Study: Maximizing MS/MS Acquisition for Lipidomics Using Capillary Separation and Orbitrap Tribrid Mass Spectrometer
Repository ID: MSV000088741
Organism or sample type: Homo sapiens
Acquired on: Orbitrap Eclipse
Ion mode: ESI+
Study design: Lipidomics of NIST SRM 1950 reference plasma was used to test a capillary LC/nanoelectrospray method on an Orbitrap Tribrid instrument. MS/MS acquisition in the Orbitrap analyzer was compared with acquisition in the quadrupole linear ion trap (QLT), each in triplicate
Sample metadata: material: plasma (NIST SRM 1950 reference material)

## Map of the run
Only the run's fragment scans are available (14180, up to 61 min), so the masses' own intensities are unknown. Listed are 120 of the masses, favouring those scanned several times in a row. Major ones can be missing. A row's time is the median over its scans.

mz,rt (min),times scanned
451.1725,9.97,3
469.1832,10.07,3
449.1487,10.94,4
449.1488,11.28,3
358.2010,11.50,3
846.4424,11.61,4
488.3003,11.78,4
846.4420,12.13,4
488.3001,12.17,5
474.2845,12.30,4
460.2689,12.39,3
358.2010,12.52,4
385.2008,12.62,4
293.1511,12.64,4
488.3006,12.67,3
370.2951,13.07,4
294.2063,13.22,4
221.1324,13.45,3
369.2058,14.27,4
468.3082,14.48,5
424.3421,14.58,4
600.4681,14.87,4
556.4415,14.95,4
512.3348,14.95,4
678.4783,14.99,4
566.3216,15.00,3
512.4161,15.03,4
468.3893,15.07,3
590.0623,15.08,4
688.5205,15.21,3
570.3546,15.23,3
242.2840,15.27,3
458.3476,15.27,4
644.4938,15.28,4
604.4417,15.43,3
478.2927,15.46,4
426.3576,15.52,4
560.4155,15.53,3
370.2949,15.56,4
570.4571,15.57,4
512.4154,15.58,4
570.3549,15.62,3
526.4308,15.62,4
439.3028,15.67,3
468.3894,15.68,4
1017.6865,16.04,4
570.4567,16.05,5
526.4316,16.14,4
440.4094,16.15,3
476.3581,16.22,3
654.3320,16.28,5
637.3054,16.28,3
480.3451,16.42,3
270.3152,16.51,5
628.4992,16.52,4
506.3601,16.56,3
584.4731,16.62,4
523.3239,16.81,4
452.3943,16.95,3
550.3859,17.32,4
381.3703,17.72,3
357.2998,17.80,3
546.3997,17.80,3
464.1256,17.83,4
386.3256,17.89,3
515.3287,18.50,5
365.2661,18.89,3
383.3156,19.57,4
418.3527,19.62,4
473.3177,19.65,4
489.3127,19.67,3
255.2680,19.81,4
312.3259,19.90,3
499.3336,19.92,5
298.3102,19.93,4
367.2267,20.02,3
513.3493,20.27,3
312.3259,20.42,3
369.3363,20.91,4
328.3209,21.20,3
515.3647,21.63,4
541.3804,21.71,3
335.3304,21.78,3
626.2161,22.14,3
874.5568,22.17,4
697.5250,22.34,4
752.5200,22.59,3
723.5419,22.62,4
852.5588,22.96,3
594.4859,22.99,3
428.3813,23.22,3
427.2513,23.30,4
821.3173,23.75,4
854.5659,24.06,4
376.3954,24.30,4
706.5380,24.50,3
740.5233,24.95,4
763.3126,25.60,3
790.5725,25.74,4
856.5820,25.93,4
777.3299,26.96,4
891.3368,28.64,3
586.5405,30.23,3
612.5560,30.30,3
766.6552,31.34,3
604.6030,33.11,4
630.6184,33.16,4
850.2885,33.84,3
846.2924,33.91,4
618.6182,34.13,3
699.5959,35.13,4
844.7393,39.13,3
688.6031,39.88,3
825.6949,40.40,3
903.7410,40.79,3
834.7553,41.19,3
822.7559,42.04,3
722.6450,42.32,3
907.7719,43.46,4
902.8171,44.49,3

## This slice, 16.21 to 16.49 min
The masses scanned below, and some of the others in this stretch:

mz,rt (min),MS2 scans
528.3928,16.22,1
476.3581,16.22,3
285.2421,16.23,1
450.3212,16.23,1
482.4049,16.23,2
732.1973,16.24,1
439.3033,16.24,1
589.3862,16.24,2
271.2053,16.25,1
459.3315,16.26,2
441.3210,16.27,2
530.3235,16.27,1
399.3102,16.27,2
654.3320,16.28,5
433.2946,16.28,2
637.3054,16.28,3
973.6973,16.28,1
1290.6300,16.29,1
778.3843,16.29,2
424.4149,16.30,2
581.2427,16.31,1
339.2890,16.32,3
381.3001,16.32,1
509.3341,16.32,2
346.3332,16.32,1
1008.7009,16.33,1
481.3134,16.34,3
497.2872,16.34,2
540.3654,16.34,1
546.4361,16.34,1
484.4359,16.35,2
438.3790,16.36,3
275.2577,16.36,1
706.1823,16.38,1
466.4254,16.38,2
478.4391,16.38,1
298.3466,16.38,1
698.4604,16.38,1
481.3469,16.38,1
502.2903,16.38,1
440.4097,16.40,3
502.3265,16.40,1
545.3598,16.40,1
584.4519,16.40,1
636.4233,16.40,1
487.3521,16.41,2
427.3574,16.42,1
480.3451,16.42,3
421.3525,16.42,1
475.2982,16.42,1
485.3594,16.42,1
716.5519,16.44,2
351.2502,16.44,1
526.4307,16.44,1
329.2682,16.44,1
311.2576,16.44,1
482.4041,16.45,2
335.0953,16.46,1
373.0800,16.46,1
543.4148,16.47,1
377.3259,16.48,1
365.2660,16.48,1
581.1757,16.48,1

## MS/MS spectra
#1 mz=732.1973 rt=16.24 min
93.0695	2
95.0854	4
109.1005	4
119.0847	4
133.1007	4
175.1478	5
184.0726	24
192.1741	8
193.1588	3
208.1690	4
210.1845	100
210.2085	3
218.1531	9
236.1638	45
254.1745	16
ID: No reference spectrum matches. No formula scored well.

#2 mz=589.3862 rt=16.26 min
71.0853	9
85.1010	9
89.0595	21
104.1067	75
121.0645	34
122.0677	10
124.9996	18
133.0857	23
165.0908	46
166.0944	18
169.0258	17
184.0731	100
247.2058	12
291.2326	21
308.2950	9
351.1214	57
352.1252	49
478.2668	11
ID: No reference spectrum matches. No formula scored well. Small ions: 165.0908 C10H13O2+, 133.0857 C6H13O3+, 121.0645 C8H9O+, 104.1067 C5H14NO+, 89.0595 C4H9O2+, 85.1010 C6H13+, 71.0853 C5H11+. Possible markers: 133.0857 (polyethylene glycol unit), 104.1067 (choline), 89.0595 (polyethylene glycol unit).

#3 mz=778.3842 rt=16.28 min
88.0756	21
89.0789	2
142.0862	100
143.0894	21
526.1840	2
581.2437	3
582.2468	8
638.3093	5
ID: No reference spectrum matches. No formula scored well. Small ions: 142.0862 C7H12NO2+, 88.0756 C4H10NO+.

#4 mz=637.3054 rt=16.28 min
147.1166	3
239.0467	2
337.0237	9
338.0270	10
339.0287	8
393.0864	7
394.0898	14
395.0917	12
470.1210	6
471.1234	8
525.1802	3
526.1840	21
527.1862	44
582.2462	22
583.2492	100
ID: [M+Na]+ of C37H43FN2O5; best candidate, uncertain: CC(C)c1c(C(=O)Nc2ccccc2)c(-c2ccccc2)c(-c2ccc(F)cc2)n1CCC(O)CC(O)CC(=O)OC(C)(C)C. A better scan would help confirm this.
Fragment ions: m/z 582.2462 C33H36FN2NaO5+• | m/z 526.1840 C29H28FN2NaO5+• | m/z 394.0898 C22H15N2NaO4+• | m/z 393.0864 C21H14FN2O5+
Candidates for C37H43FN2O5 [M+Na]+, with the chance of each: 0.63 CC(C)c1c(C(=O)Nc2ccccc2)c(-c2ccccc2)c(-c2ccc(F)cc2)n1CCC(O)CC(O)CC(=O)OC(C)(C)C | 0.37 none of these

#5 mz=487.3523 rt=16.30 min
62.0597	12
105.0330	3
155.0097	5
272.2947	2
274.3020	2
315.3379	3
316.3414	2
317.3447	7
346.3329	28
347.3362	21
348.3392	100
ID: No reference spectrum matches. No formula scored well. Precursor loses C2H8NO4P to 346.3329. Small ions: 62.0597 C2H8NO+.

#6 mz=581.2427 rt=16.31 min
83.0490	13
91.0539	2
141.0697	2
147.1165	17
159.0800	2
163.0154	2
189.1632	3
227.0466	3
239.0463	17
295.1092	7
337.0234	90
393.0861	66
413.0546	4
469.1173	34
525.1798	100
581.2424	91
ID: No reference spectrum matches. Ranked ion formulas (unconfirmed): C29H43O8P2+, score 0.13. Precursor loses C4H8 to 525.1798. Small ions: 147.1165 C11H15+, 83.0490 C5H7O+.

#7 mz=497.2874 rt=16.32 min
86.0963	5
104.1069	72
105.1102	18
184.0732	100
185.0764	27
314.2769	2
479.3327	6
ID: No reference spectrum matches. No formula scored well. Small ions: 104.1069 C5H14NO+, 86.0963 C5H12N+. Possible markers: 104.1069 (choline).

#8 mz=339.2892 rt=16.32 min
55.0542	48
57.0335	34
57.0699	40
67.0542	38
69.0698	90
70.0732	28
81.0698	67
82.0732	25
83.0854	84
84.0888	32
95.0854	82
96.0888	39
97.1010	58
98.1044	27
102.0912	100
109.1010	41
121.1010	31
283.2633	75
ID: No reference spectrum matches. No formula scored well. Small ions: 121.1010 C9H13+, 109.1010 C8H13+, 102.0912 C5H12NO+, 97.1010 C7H13+, 95.0854 C7H11+, 83.0854 C6H11+, 81.0698 C6H9+, 69.0698 C5H9+, 67.0542 C5H7+, 57.0699 C4H9+, 57.0335 C3H5O+, 55.0542 C4H7+.

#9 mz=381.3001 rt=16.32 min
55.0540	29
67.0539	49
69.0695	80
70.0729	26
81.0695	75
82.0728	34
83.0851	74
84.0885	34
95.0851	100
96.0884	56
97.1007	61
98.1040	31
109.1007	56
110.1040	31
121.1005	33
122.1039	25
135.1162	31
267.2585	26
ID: Tentative composition C23H41O4+.
Fragment ions: m/z 135.1162 C10H15+ | m/z 121.1005 C9H13+ | m/z 109.1007 C8H13+ | m/z 97.1007 C7H13+ | m/z 95.0851 C7H11+ | m/z 83.0851 C6H11+ | m/z 81.0695 C6H9+ | m/z 69.0695 C5H9+ | m/z 67.0539 C5H7+ | m/z 55.0540 C4H7+

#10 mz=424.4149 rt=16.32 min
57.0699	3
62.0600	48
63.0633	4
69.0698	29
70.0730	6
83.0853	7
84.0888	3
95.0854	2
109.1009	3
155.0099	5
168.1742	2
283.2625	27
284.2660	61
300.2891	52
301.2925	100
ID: Ion formula C27H54NO2+; adduct and structure open. A better scan would help confirm this. Much of the strong signal is not assigned to this ion.

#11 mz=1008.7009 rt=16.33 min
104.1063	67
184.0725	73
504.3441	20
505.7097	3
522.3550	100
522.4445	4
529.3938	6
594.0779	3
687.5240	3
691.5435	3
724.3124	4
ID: Tentative composition C48H104N3O14P2+. Likely class: Glycerophospholipids. This ion alone may not settle the call.
Fragment ions: m/z 184.0725 C5H15NO4P+ | m/z 104.1063 C5H14NO+

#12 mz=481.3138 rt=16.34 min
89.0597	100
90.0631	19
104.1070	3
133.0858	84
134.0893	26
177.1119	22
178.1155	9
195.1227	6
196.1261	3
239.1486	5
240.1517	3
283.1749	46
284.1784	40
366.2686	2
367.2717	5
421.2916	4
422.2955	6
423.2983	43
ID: Tentative composition C23H47NO7P+. The selected precursor is its M+1 isotope peak.

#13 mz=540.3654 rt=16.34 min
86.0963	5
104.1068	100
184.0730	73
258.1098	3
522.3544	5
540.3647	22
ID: C26H55NO8P+; most likely C26H54NO8P as [M+H]+. No structure assigned. Likely class: Glycerophospholipids.
Fragment ions: m/z 540.3647 precursor | m/z 522.3544 C26H53NO7P+ (loss of H2O) | m/z 184.0730 C5H15NO4P+ | m/z 104.1068 C5H14NO+ | m/z 86.0963 C5H12N+

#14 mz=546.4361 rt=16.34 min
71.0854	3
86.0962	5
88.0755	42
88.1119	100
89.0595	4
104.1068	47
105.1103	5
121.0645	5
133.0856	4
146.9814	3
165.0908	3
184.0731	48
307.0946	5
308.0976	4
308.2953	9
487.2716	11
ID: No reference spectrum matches. Ranked ion formulas (unconfirmed): C30H60NO7+, score 0.75. Under C30H60NO7+: assigned product ions: 121.0645 C8H9O+, 104.1068 C5H14NO+, 88.1119 C5H14N+, 88.0755 C4H10NO+, 86.0962 C5H12N+.

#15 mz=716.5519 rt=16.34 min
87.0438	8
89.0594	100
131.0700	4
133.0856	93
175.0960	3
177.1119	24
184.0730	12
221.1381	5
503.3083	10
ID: C36H78NO12+; most likely C36H74O12 as [M+NH4]+. No structure assigned. Likely class: Organooxygen compounds.
Fragment ions: m/z 221.1381 C10H21O5+ | m/z 177.1119 C8H17O4+ | m/z 133.0856 C6H13O3+ | m/z 131.0700 C6H11O3+ | m/z 89.0594 C4H9O2+ | m/z 87.0438 C4H7O2+
Candidates for C36H74O12 [M+NH4]+, with the chance of each: 0.46 CCCCCCCCCCCCCCOCCOCCOCCOCCOCCOCCOCCOCCOCCOCCOCCO | 0.54 none of these

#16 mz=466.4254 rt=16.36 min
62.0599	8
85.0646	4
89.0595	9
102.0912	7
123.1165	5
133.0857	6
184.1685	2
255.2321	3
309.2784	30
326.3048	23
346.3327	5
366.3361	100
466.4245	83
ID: C29H56NO3+; most likely C29H55NO3 as [M+H]+. No structure assigned. Likely class: Fatty Acyls.
Fragment ions: m/z 466.4245 precursor | m/z 366.3361 C23H44NO2+ (loss of C6H12O) | m/z 326.3048 C20H40NO2+ (loss of C9H16O) | m/z 309.2784 C20H37O2+ (loss of C9H19NO) | m/z 123.1165 C9H15+ | m/z 102.0912 C5H12NO+ | m/z 85.0646 C5H9O+ | m/z 62.0599 C2H8NO+
Candidates for C29H55NO3 [M+H]+, with the chance of each: 0.17 CCCCCCCCC=CCCCCCCCC(=O)OCCN1C(C)(C)CC(O)CC1(C)C (in silico) | 0.83 none of these

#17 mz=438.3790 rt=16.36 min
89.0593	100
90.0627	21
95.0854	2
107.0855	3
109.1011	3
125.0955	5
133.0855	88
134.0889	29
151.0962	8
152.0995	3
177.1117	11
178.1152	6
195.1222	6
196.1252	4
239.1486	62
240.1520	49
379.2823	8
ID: C23H52NO6+; most likely C23H48O6 as [M+NH4]+. No structure assigned. Likely class: Organooxygen compounds.
Fragment ions: m/z 239.1486 C10H23O6+ (loss of C13H29N) | m/z 195.1222 C8H19O5+ | m/z 151.0962 C6H15O4+ | m/z 125.0955 C8H13O+
Candidates for C23H48O6 [M+NH4]+, with the chance of each: 0.13 2-[2-[2-[2-(2-tridecoxyethoxy)ethoxy]ethoxy]ethoxy]ethanol, CCCCCCCCCCCCCOCCOCCOCCOCCOCCO | 0.08 CCCCCCCCCCCC(C)OCCOCCOCCOCCOCCO (in silico) | 0.03 CCCCCCCC(CCCCC)OCCOCCOCCOCCOCCO | 0.76 none of these

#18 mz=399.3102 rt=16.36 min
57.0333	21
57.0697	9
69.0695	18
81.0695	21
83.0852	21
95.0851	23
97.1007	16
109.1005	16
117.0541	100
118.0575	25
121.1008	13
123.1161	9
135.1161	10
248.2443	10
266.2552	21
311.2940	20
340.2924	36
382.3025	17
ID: Tentative composition C23H43O5+.
Fragment ions: m/z 311.2940 C20H39O2+ (loss of C3H4O3) | m/z 135.1161 C10H15+ | m/z 123.1161 C9H15+ | m/z 121.1008 C9H13+ | m/z 117.0541 C5H9O3+ | m/z 109.1005 C8H13+ | m/z 97.1007 C7H13+ | m/z 95.0851 C7H11+ | m/z 83.0852 C6H11+ | m/z 81.0695 C6H9+ | m/z 69.0695 C5H9+ | m/z 57.0697 C4H9+ | m/z 57.0333 C3H5O+

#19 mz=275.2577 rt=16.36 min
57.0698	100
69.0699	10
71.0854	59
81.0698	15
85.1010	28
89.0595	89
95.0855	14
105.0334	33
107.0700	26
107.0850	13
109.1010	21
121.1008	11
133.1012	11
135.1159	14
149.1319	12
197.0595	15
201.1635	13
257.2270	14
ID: C16H35O3+; most likely C16H34O3 as [M+H]+. No structure assigned.
Fragment ions: m/z 149.1319 C11H17+ | m/z 135.1159 C10H15+ | m/z 121.1008 C9H13+ | m/z 109.1010 C8H13+ | m/z 107.0850 C8H11+ | m/z 107.0700 C4H11O3+ (loss of C12H24) | m/z 95.0855 C7H11+ | m/z 85.1010 C6H13+ (loss of C10H22O3) | m/z 81.0698 C6H9+ | m/z 71.0854 C5H11+ | m/z 69.0699 C5H9+ | m/z 57.0698 C4H9+

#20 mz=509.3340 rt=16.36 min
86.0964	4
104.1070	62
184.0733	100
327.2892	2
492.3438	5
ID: C24H50N2O7P+; most likely C24H49N2O7P as [M+H]+. No structure assigned.
Fragment ions: m/z 184.0733 C5H15NO4P+ | m/z 104.1070 C5H14NO+ | m/z 86.0964 C5H12N+
Candidates for C24H49N2O7P [M+H]+, with the chance of each: 0.43 CCCCCCCCCCCCCCCC(=O)NC(COP(=O)([O-])OCC[N+](C)(C)C)C(=O)O | 0.57 none of these

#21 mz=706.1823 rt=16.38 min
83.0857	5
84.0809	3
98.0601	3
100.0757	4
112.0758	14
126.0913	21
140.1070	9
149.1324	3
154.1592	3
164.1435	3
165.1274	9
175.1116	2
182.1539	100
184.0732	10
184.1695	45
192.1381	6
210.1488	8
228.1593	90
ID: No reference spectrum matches. No formula scored well. Small ions: 165.1274 C11H17O+, 140.1070 C8H14NO+, 126.0913 C7H12NO+, 112.0758 C6H10NO+.

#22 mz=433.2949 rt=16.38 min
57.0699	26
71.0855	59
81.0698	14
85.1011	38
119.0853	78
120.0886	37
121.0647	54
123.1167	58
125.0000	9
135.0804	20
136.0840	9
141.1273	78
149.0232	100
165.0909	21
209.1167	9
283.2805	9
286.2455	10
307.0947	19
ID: Ion formula C26H41O5+; adduct and structure open.
Fragment ions: m/z 209.1167 C12H17O3+ | m/z 165.0909 C10H13O2+ | m/z 149.0232 C8H5O3+ | m/z 141.1273 C9H17O+ | m/z 135.0804 C9H11O+ | m/z 123.1167 C9H15+ | m/z 121.0647 C8H9O+ | m/z 119.0853 C9H11+ | m/z 85.1011 C6H13+ | m/z 81.0698 C6H9+ | m/z 71.0855 C5H11+ | m/z 57.0699 C4H9+

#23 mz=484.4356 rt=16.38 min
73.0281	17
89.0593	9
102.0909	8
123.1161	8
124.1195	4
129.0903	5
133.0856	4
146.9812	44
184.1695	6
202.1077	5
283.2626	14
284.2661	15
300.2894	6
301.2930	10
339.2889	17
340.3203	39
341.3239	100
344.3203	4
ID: Ion formula C29H58NO4+; adduct and structure open. A better scan would help confirm this. Much of the strong signal is not assigned to this ion.

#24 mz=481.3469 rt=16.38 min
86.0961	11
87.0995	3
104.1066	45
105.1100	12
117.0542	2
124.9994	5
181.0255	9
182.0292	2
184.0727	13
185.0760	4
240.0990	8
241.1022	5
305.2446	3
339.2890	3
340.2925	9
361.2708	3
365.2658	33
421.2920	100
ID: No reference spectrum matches. No formula scored well. Small ions: 104.1066 C5H14NO+, 86.0961 C5H12N+. Possible markers: 104.1066 (choline).

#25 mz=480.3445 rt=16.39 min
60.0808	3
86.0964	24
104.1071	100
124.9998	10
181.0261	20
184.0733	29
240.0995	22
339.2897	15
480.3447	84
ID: C24H51NO6P+; most likely C24H50NO6P as [M+H]+. No structure assigned. Likely class: Glycerophospholipids.
Fragment ions: m/z 480.3447 precursor | m/z 339.2897 C21H39O3+ | m/z 240.0995 C8H19NO5P+ | m/z 184.0733 C5H15NO4P+ | m/z 181.0261 C5H10O5P+ | m/z 124.9998 C2H6O4P+ | m/z 104.1071 C5H14NO+ | m/z 86.0964 C5H12N+

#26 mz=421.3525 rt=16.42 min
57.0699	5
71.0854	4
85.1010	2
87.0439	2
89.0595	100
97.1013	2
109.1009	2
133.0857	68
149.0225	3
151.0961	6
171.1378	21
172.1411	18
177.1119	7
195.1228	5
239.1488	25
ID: Appears at about the same time as scan 17, and together they fit one molecule, C23H48O6, as [M+NH4]+ there and [M+H]+ here. That would make the ion C23H49O6+.
Fragment ions: m/z 239.1488 C10H23O6+ (loss of C13H26) | m/z 195.1228 C8H19O5+ | m/z 171.1378 C10H19O2+ | m/z 151.0961 C6H15O4+ | m/z 57.0699 C4H9+

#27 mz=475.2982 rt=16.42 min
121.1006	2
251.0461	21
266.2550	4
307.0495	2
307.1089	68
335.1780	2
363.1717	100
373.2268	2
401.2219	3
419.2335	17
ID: C28H44O4P+; most likely C28H43O4P as [M+H]+. No structure assigned. Likely class: Organic phosphoric acids and derivatives.
Fragment ions: m/z 419.2335 C24H36O4P+ (loss of C4H8) | m/z 363.1717 C20H28O4P+ (loss of C8H16) | m/z 307.1089 C16H20O4P+ (loss of C12H24) | m/z 251.0461 C12H12O4P+
Candidates for C28H43O4P [M+H]+, with the chance of each: 0.35 bis(2,4-ditert-butylphenyl) hydrogen phosphate, CC(C)(C)c1ccc(OP(=O)(O)Oc2ccc(C(C)(C)C)cc2C(C)(C)C)c(C(C)(C)C)c1 | 0.65 none of these

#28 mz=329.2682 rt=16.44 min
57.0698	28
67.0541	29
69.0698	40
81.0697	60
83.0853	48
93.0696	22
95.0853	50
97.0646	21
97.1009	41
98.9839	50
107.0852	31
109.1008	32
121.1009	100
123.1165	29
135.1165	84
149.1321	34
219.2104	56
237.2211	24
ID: Lipid MG 16:1 (C19H36O4, [M+H]+); chains and positions are not fixed.
Fragment ions: m/z 237.2211 C16H29O+ (loss of C3H8O3) | m/z 219.2104 C16H27+ | m/z 149.1321 C11H17+ | m/z 135.1165 C10H15+ | m/z 123.1165 C9H15+ | m/z 121.1009 C9H13+ | m/z 109.1008 C8H13+ | m/z 107.0852 C8H11+ | m/z 97.1009 C7H13+ | m/z 97.0646 C6H9O+ | m/z 95.0853 C7H11+ | m/z 93.0696 C7H9+ | m/z 83.0853 C6H11+ | m/z 81.0697 C6H9+ | m/z 69.0698 C5H9+ | m/z 67.0541 C5H7+ | m/z 57.0698 C4H9+

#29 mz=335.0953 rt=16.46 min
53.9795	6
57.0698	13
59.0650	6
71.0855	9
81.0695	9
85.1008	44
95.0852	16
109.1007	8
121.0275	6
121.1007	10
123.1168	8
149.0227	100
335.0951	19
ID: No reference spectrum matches. Ranked ion formulas (unconfirmed): C11H20NaO10+, score 0.39; C17H19O5S+, score 0.23. Small ions: 123.1168 C9H15+, 121.1007 C9H13+, 109.1007 C8H13+, 95.0852 C7H11+, 85.1008 C6H13+, 81.0695 C6H9+, 71.0855 C5H11+, 57.0698 C4H9+.

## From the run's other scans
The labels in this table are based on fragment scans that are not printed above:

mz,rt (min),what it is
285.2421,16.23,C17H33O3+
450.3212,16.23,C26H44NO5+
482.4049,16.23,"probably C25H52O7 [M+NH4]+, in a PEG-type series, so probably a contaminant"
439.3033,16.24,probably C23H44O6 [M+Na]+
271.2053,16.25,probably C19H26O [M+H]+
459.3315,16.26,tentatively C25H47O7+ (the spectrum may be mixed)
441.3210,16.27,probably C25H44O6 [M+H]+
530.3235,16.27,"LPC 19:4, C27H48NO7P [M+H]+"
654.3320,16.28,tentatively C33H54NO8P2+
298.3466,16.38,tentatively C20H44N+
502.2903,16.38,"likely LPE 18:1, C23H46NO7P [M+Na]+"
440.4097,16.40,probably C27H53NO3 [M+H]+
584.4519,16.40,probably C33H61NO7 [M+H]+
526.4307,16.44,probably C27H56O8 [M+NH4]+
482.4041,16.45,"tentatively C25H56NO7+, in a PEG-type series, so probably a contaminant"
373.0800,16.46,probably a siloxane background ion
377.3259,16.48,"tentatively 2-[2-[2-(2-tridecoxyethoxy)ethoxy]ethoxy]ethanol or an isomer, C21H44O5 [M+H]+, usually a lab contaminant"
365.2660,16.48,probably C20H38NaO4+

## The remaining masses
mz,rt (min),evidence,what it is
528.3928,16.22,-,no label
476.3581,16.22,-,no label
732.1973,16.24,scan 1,no label
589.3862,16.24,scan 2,no label
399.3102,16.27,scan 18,tentatively C23H43O5+
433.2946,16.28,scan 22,C26H41O5+
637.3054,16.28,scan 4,"tentatively CC(C)c1c(C(=O)Nc2ccccc2)c(-c2ccccc2)c(-c2ccc(F)cc2)n1CCC(O)CC(O)CC(=O)OC(C)(C)C, C37H43FN2O5 [M+Na]+"
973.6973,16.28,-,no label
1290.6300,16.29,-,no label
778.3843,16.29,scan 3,no label
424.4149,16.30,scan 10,probably C27H54NO2+ (the spectrum may be mixed)
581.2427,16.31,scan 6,no label
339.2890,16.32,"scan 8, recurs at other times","no label (perhaps background, or a peak's tail)"
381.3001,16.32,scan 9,tentatively C23H41O4+
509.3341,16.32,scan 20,probably C24H49N2O7P [M+H]+
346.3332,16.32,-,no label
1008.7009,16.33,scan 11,tentatively C48H104N3O14P2+
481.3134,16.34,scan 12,perhaps an isotope peak of C23H47NO7P+
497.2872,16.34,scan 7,no label
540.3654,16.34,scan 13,probably C26H54NO8P [M+H]+
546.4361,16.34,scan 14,no label
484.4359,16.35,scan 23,probably C29H58NO4+ (the spectrum may be mixed)
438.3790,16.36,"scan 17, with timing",probably [M+NH4]+ of the molecule that gives 421.3525 (C23H48O6)
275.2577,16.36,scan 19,probably C16H34O3 [M+H]+
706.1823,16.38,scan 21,no label
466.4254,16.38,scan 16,probably C29H55NO3 [M+H]+
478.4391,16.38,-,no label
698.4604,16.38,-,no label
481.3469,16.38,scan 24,no label
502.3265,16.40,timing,probably [M+Na]+ of the molecule that gives 480.3451 (C24H50NO6P)
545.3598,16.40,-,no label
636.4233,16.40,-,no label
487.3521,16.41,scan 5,no label
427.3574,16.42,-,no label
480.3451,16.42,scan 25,probably C24H50NO6P [M+H]+
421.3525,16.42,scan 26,probably C23H48O6 [M+H]+
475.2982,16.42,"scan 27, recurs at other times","probably C28H43O4P [M+H]+ (perhaps background, or a peak's tail)"
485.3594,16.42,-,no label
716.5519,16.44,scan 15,probably C36H74O12 [M+NH4]+
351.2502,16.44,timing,probably [M+Na]+ of the molecule that gives 329.2682 (MG 16:1)
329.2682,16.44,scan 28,"MG 16:1, C19H36O4 [M+H]+"
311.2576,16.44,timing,probably [M+H-H2O]+ of the molecule that gives 329.2682 (MG 16:1)
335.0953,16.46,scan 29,no label
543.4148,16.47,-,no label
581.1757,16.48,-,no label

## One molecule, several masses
- At 16.42 min, 2 masses probably come from one molecule, C24H50NO6P: 480.3451 [M+H]+ and 502.3265 [M+Na]+.
- At 16.42 min, 2 masses probably come from one molecule, C23H48O6: 421.3525 [M+H]+ and 438.3790 [M+NH4]+.
- At 16.44 min, 3 masses probably come from one molecule, MG 16:1 (C19H36O4): 329.2682 [M+H]+, 351.2502 [M+Na]+ and 311.2576 [M+H-H2O]+.